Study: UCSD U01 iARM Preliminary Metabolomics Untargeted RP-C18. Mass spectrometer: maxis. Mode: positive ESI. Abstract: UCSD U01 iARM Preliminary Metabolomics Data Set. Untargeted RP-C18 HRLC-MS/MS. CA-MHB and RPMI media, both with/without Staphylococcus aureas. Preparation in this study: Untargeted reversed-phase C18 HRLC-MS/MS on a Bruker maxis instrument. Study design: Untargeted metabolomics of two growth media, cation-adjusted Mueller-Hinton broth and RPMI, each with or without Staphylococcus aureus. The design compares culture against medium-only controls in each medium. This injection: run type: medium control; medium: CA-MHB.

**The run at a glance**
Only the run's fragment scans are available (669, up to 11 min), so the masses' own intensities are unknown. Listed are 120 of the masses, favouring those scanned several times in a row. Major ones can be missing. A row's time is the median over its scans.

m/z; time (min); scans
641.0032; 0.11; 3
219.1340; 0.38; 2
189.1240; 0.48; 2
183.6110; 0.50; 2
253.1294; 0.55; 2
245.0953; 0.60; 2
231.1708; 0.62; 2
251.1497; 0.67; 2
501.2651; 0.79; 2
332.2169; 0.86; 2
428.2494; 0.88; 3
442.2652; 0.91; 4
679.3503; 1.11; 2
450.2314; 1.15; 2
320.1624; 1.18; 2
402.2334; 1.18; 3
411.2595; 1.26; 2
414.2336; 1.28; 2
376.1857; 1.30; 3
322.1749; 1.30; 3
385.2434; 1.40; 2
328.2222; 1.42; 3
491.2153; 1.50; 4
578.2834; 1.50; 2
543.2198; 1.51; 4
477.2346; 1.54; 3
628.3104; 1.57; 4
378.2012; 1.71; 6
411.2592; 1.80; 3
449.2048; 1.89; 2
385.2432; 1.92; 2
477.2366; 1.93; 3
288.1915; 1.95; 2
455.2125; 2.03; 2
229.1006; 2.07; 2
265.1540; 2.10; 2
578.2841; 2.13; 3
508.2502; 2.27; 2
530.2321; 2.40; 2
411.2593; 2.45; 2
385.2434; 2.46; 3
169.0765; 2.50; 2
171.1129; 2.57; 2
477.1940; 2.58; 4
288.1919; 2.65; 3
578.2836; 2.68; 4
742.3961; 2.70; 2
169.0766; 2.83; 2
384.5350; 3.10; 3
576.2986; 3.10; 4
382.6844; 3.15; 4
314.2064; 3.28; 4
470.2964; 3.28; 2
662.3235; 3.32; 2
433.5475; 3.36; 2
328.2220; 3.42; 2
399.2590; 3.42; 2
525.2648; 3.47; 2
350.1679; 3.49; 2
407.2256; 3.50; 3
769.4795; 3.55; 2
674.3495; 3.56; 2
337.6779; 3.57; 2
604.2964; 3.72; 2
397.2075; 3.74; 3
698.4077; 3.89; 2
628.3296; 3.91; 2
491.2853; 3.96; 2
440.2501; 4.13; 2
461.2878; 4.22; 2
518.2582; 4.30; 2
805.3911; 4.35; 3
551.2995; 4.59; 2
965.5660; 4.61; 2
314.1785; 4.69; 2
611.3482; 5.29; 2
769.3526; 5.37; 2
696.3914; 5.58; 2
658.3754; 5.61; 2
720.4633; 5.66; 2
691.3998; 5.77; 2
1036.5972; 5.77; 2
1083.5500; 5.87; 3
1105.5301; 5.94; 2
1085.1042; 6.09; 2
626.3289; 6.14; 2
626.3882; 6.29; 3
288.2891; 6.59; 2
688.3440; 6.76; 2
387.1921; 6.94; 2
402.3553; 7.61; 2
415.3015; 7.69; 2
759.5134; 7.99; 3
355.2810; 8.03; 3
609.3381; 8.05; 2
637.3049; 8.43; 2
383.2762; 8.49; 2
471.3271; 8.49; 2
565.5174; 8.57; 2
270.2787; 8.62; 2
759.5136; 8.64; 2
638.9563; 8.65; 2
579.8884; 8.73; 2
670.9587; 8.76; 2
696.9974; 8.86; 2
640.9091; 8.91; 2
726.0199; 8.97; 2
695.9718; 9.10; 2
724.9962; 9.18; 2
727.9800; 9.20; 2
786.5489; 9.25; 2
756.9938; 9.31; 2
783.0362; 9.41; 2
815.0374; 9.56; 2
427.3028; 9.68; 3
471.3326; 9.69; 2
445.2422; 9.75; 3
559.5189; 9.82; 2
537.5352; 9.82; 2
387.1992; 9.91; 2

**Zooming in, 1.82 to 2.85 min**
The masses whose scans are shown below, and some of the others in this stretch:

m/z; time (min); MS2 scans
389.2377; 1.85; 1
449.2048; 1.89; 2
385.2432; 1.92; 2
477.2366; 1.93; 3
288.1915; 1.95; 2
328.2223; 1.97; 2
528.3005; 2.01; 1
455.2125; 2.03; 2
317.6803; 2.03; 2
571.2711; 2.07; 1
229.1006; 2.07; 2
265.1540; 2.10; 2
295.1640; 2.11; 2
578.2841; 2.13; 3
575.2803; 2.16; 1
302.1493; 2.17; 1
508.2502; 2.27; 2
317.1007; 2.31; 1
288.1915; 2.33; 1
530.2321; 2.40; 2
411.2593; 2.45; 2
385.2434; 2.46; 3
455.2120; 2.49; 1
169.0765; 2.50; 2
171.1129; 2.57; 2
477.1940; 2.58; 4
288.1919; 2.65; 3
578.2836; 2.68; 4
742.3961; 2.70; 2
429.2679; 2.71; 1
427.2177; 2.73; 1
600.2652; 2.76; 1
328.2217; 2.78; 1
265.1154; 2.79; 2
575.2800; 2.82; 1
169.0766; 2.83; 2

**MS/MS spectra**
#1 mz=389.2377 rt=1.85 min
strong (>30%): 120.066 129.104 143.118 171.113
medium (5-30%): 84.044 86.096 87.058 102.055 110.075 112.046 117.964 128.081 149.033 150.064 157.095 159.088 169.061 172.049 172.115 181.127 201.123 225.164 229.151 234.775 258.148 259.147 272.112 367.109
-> By mass alone: 129.104 C6H13N2O+, 102.055 C4H8NO2+, 86.096 C5H12N+. Often a marker: 86.096 (leucine or isoleucine immonium); isomers are possible. Formula: undetermined. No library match.

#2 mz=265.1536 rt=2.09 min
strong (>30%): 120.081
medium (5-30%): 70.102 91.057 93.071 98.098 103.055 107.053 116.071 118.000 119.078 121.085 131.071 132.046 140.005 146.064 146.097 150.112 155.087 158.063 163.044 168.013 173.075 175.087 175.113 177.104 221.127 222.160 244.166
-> Ion C14H21N2O3+, likely [M+H]+ of C14H20N2O3; structure open. This scan alone may not settle the call. Estimated probability 0.77.
Annotated peaks: m/z 93.071 C7H9+; m/z 98.098 C6H12N+; m/z 103.055 C8H7+; m/z 116.071 C5H10NO2+; m/z 120.081 C8H10N+; m/z 131.071 C6H11O3+; m/z 132.046 C8H6NO+; m/z 146.097 C10H12N+; m/z 150.112 C6H16NO3+; m/z 155.087 C12H11+; m/z 175.087 C10H11N2O+ loss of C4H10O2; m/z 175.113 C12H15O+ loss of C2H6N2O2; m/z 177.104 C10H13N2O+ loss of C4H8O2; m/z 221.127 C12H17N2O2+ loss of C2H4O

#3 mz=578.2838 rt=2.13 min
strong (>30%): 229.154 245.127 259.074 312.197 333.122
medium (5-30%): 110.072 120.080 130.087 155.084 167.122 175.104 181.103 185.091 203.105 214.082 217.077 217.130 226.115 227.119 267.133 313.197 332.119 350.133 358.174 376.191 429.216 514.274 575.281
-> Ion C24H44N5O9S+, likely [M+H]+ of C24H43N5O9S; structure open. This scan alone may not settle the call. Estimated probability 0.80.
Annotated peaks: m/z 110.072 C5H8N3+; m/z 120.080 C8H10N+; m/z 130.087 C6H12NO2+; m/z 214.082 C8H12N3O4+; m/z 217.130 C8H17N4O3+; m/z 229.154 C11H21N2O3+; m/z 514.274 C23H40N5O6S+ loss of CH2O2 + H2O

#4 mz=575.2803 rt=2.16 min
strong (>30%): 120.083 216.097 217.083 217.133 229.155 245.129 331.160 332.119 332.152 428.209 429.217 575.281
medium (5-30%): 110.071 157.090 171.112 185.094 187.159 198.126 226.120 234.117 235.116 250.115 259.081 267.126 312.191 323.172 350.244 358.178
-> Tentatively NC(=O)CCC(NC(=O)C1CCCN1C(=O)C1CCCN1C(=O)C(N)Cc1ccccc1)C(=O)NC(CO)C(=O)O or a related isomer (C27H38N6O8, [M+H]+). This scan alone may not settle the call. Estimated probability 0.52.
Annotated peaks: m/z 110.071 C5H8N3+; m/z 120.083 C8H10N+; m/z 171.112 C8H15N2O2+; m/z 185.094 C8H13N2O3+; m/z 217.133 C13H17N2O+; m/z 226.120 C10H16N3O3+; m/z 229.155 C11H21N2O3+; m/z 245.129 C14H17N2O2+; m/z 250.115 C7H16N5O5+; m/z 332.119 C11H18N5O7+; m/z 332.152 C18H22NO5+; m/z 575.281 precursor

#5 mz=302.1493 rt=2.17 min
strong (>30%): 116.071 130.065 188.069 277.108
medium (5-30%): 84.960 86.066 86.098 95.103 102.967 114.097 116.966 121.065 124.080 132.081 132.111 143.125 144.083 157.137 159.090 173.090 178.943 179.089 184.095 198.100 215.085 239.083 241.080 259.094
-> Tentative formulas, best first: C16H20N3O3+, score 0.52. The first would be C16H19N3O3 as [M+H]+. If C16H20N3O3+: assigned product ions: 239.083 C14H11N2O2+, 188.069 C11H10NO2+, 184.095 C9H14NO3+, 132.081 C9H10N+, 130.065 C9H8N+, 121.065 C8H9O+, 116.071 C5H10NO2+, 86.098 C5H12N+. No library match.

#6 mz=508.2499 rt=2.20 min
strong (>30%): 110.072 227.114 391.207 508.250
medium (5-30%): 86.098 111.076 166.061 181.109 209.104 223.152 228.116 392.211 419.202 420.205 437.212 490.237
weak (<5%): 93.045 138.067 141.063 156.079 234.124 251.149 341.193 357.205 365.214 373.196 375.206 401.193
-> Ion C22H34N7O7+, likely [M+H]+ of C22H33N7O7; structure open. Estimated probability 0.91.
Annotated peaks: m/z 86.098 C5H12N+; m/z 110.072 C5H8N3+; m/z 138.067 C6H8N3O+; m/z 166.061 C7H8N3O2+; m/z 419.202 C19H27N6O5+ loss of C3H7NO2; m/z 437.212 C19H29N6O6+ loss of C3H5NO; m/z 490.237 C22H32N7O6+ loss of H2O; m/z 508.250 precursor
Possible structures for C22H33N7O7 [M+H]+ (probability): CCC(C)C(NC(=O)CNC(=O)C1CCC(=O)N1)C(=O)NC(Cc1cnc[nH]1)C(=O)NC(C)C(=O)O (in silico) 21%; other 79%

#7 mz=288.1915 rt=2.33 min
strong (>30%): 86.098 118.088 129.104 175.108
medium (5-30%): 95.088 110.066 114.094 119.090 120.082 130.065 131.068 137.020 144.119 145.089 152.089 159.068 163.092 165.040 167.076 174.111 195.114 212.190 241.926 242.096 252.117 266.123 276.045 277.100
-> Ion C13H26N3O4+, likely [M+H]+ of C13H25N3O4; structure open. This scan alone may not settle the call. Estimated probability 0.72.
Annotated peaks: m/z 86.098 C5H12N+; m/z 95.088 C7H11+; m/z 118.088 C5H12NO2+; m/z 120.082 C8H10N+; m/z 129.104 C6H13N2O+; m/z 130.065 C9H8N+; m/z 174.111 C8H16NO3+; m/z 175.108 C7H15N2O3+; m/z 195.114 C10H15N2O2+
Possible structures for C13H25N3O4 [M+H]+ (probability): Leu-Gly-Val, CC(C)CC(N)C(=O)NCC(=O)NC(C(=O)O)C(C)C 13%; Gly-Ile-Val, CCC(C)C(NC(=O)CN)C(=O)NC(C(=O)O)C(C)C 7%; Gly-Val-Ile, CCC(C)C(NC(=O)C(NC(=O)CN)C(C)C)C(=O)O 4%; Ile-Gly-Val, CCC(C)C(N)C(=O)NCC(=O)NC(C(=O)O)C(C)C 4%; Gly-Leu-Val, CC(C)CC(NC(=O)CN)C(=O)NC(C(=O)O)C(C)C 3%; other 69%

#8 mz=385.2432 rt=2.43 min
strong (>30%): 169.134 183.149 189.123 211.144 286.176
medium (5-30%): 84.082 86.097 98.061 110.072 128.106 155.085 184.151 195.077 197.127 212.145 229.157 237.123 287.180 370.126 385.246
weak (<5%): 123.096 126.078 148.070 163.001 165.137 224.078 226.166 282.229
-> Ion C18H33N4O5+, likely [M+H]+ of C18H32N4O5; structure open. Estimated probability 0.96.
Annotated peaks: m/z 84.082 C5H10N+; m/z 86.097 C5H12N+; m/z 98.061 C5H8NO+; m/z 110.072 C5H8N3+; m/z 148.070 C4H10N3O3+; m/z 155.085 C12H11+; m/z 165.137 C5H17N4O2+; m/z 169.134 C9H17N2O+; m/z 183.149 C10H19N2O+; m/z 189.123 C8H17N2O3+; m/z 195.077 C9H11N2O3+; m/z 211.144 C11H19N2O2+; m/z 237.123 C12H17N2O3+; m/z 286.176 C13H24N3O4+ loss of C5H9NO; m/z 385.246 precursor
Possible structures for C18H32N4O5 [M+H]+ (probability): CC(C)CC(NC(=O)C1CCCN1C(=O)C(N)C(C)C)C(=O)NCC(=O)O (in silico) 17%; CCC(C)C(NC(=O)C1CCCN1C(=O)C(N)C(C)C)C(=O)NCC(=O)O (in silico) 5%; other 78%

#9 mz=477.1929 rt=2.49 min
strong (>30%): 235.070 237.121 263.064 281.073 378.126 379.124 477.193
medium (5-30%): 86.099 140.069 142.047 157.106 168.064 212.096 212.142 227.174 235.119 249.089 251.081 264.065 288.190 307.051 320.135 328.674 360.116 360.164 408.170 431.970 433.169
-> Ion C20H30N4NaO8+, likely [M+Na]+ of C20H30N4O8; structure open. This scan alone may not settle the call. Estimated probability 0.83.
Annotated peaks: m/z 157.106 C4H14N4NaO+; m/z 360.116 C15H19N3NaO6+; m/z 378.126 C15H21N3NaO7+ loss of C5H9NO; m/z 477.193 precursor
Possible structures for C20H30N4O8 [M+Na]+ (probability): CC(C)C(NC(=O)C1CCCN1C(=O)C(CCC(=O)O)NC(=O)C1CCC(=O)N1)C(=O)O (in silico) 17%; other 83%

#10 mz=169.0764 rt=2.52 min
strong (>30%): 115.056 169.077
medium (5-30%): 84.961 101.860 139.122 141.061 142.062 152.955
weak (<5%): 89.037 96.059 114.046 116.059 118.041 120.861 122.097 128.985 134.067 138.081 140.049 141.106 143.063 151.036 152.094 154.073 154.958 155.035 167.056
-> Ion C11H9N2+, likely [M+H]+ of C11H8N2; structure open.

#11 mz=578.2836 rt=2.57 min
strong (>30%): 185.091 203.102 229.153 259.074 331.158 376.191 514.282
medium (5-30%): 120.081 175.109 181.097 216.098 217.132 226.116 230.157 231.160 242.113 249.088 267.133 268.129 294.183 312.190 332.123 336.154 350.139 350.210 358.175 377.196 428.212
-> Ion C24H44N5O9S+, likely [M+H]+ of C24H43N5O9S; structure open. This scan alone may not settle the call. Estimated probability 0.81.
Annotated peaks: m/z 120.081 C8H10N+; m/z 175.109 C7H15N2O3+; m/z 181.097 C9H13N2O2+; m/z 216.098 C8H14N3O4+; m/z 229.153 C11H21N2O3+; m/z 242.113 C10H16N3O4+; m/z 249.088 C12H13N2O4+

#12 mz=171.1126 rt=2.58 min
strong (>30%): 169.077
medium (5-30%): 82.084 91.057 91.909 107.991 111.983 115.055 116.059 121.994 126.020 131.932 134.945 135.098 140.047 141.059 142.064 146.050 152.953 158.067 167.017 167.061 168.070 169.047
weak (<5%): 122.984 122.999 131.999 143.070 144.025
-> Ion formula probably C8H15N2O2+. Much of the strong signal is not assigned to this ion.

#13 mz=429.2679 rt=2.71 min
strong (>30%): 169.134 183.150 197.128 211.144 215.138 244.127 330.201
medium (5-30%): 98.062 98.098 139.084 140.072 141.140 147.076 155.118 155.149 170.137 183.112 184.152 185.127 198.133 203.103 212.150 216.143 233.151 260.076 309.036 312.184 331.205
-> Composition C20H37N4O6+; not identified further. Estimated probability 0.91. Likely class: Polypeptides. This scan alone may not settle the call.
Annotated peaks: m/z 98.062 C5H8NO+; m/z 98.098 C6H12N+; m/z 140.072 C7H10NO2+; m/z 141.140 C8H17N2+; m/z 147.076 C5H11N2O3+; m/z 155.118 C8H15N2O+; m/z 169.134 C9H17N2O+; m/z 183.112 C9H15N2O2+; m/z 183.150 C10H19N2O+; m/z 197.128 C10H17N2O2+; m/z 203.103 C8H15N2O4+; m/z 211.144 C11H19N2O2+; m/z 215.138 C10H19N2O3+; m/z 233.151 C10H21N2O4+; m/z 244.127 C10H18N3O4+; m/z 330.201 C15H28N3O5+ loss of C5H9NO

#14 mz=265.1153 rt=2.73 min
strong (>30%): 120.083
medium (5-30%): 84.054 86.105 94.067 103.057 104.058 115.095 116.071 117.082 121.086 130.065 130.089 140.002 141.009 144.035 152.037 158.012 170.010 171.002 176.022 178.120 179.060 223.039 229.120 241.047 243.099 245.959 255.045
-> By mass alone: 116.071 C5H10NO2+, 94.067 C6H8N+, 84.054 C3H6N3+. Formula: undetermined. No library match.

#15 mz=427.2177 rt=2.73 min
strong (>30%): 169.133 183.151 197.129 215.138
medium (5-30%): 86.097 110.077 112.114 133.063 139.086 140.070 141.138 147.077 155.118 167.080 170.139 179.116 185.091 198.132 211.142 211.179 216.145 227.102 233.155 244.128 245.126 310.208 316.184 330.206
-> Ion formula probably C19H31N4O7+. Estimated probability 0.82.
Annotated peaks: m/z 86.097 C5H12N+; m/z 112.114 C7H14N+; m/z 133.063 C4H9N2O3+; m/z 139.086 C7H11N2O+; m/z 141.138 C8H17N2+; m/z 147.077 C5H11N2O3+; m/z 155.118 C8H15N2O+; m/z 167.080 C8H11N2O2+; m/z 169.133 C9H17N2O+; m/z 179.116 C5H15N4O3+; m/z 183.151 C10H19N2O+; m/z 185.091 C8H13N2O3+; m/z 197.129 C10H17N2O2+; m/z 211.142 C6H19N4O4+; m/z 211.179 C12H23N2O+; m/z 215.138 C10H19N2O3+; m/z 227.102 C10H15N2O4+; m/z 233.155 C15H21O2+; m/z 244.128 C10H18N3O4+; m/z 245.126 C9H17N4O4+; m/z 316.184 C14H26N3O5+

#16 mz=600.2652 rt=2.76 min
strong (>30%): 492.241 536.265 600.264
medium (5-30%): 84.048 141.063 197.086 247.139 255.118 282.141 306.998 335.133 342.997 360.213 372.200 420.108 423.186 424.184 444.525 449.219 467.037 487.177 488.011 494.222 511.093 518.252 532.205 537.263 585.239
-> Ion C24H43N5NaO9S+, likely [M+Na]+ of C24H43N5O9S; structure open. Another ion of the same compound would help confirm this. Estimated probability 0.81.
Annotated peaks: m/z 342.997 C8H8N4NaO8S+; m/z 532.205 C19H35N5NaO9S+ loss of C5H8; m/z 600.264 precursor

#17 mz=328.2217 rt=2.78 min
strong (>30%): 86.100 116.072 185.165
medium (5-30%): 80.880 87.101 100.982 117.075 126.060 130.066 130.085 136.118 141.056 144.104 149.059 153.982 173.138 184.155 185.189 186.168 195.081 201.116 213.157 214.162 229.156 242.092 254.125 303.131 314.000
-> Ion C16H30N3O4+, likely [M+H]+ of C16H29N3O4; structure open. Estimated probability 0.72.
Annotated peaks: m/z 116.072 C5H10NO2+; m/z 130.066 C9H8N+; m/z 130.085 C6H12NO2+; m/z 141.056 C7H9O3+; m/z 144.104 C7H14NO2+; m/z 185.165 C10H21N2O+; m/z 214.162 C15H20N+; m/z 229.156 C11H21N2O3+ loss of C5H9NO
Possible structures for C16H29N3O4 [M+H]+ (probability): Ile-Val-Pro, CCC(C)C(N)C(=O)NC(C(=O)N1CCCC1C(=O)O)C(C)C 15%; Val-Ile-Pro, CCC(C)C(NC(=O)C(N)C(C)C)C(=O)N1CCCC1C(=O)O 11%; Leu-Val-Pro, CC(C)CC(N)C(=O)NC(C(=O)N1CCCC1C(=O)O)C(C)C 11%; Val-Leu-Pro, CC(C)CC(NC(=O)C(N)C(C)C)C(=O)N1CCCC1C(=O)O 10%; other 53%

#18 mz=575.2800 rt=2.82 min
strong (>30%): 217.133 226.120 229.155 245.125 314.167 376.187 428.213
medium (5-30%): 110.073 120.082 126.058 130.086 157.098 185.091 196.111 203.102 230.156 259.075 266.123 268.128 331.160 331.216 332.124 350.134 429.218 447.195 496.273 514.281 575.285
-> Tentatively NC(=O)CCC(NC(=O)C1CCCN1C(=O)C1CCCN1C(=O)C(N)Cc1ccccc1)C(=O)NC(CO)C(=O)O or a related isomer (C27H38N6O8, [M+H]+). Estimated probability 0.54. Likely class: Polypeptides.
Annotated peaks: m/z 120.082 C8H10N+; m/z 130.086 C6H12NO2+; m/z 157.098 C7H13N2O2+; m/z 226.120 C10H16N3O3+; m/z 229.155 C11H21N2O3+; m/z 245.125 C9H17N4O4+; m/z 575.285 precursor

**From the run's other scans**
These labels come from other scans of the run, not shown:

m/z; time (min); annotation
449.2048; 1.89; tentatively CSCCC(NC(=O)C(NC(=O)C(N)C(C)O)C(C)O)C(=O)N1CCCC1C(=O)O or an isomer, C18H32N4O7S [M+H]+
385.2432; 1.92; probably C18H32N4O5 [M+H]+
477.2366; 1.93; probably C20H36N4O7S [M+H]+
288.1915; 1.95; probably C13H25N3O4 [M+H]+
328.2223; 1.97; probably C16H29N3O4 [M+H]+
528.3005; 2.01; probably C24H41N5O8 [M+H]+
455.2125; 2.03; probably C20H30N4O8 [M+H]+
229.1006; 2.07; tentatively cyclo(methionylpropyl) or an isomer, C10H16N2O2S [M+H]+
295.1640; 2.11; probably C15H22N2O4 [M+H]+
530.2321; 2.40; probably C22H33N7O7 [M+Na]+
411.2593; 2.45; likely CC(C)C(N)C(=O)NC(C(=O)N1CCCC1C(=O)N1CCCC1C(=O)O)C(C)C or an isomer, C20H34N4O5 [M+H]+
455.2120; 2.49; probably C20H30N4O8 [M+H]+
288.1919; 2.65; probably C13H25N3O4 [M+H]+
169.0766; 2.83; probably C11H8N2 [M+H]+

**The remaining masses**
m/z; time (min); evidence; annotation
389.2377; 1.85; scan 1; unlabelled
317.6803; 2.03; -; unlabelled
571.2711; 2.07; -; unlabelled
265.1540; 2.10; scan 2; probably C14H20N2O3 [M+H]+
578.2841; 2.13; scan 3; probably C24H43N5O9S [M+H]+
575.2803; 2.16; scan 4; tentatively NC(=O)CCC(NC(=O)C1CCCN1C(=O)C1CCCN1C(=O)C(N)Cc1ccccc1)C(=O)NC(CO)C(=O)O or an isomer, C27H38N6O8 [M+H]+
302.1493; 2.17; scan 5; unlabelled
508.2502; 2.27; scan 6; probably C22H33N7O7 [M+H]+
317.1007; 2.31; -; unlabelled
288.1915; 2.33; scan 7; probably C13H25N3O4 [M+H]+
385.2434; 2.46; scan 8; probably C18H32N4O5 [M+H]+
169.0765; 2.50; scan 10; probably C11H8N2 [M+H]+
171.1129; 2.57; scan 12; tentatively C8H15N2O2+ (the spectrum may be mixed)
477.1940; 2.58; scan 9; probably C20H30N4O8 [M+Na]+
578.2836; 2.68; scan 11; probably C24H43N5O9S [M+H]+
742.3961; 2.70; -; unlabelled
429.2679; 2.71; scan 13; probably C20H37N4O6+
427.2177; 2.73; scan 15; tentatively C19H31N4O7+
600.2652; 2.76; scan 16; probably C24H43N5O9S [M+Na]+
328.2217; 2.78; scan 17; probably C16H29N3O4 [M+H]+
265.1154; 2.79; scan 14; unlabelled
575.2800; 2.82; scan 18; tentatively NC(=O)CCC(NC(=O)C1CCCN1C(=O)C1CCCN1C(=O)C(N)Cc1ccccc1)C(=O)NC(CO)C(=O)O or an isomer, C27H38N6O8 [M+H]+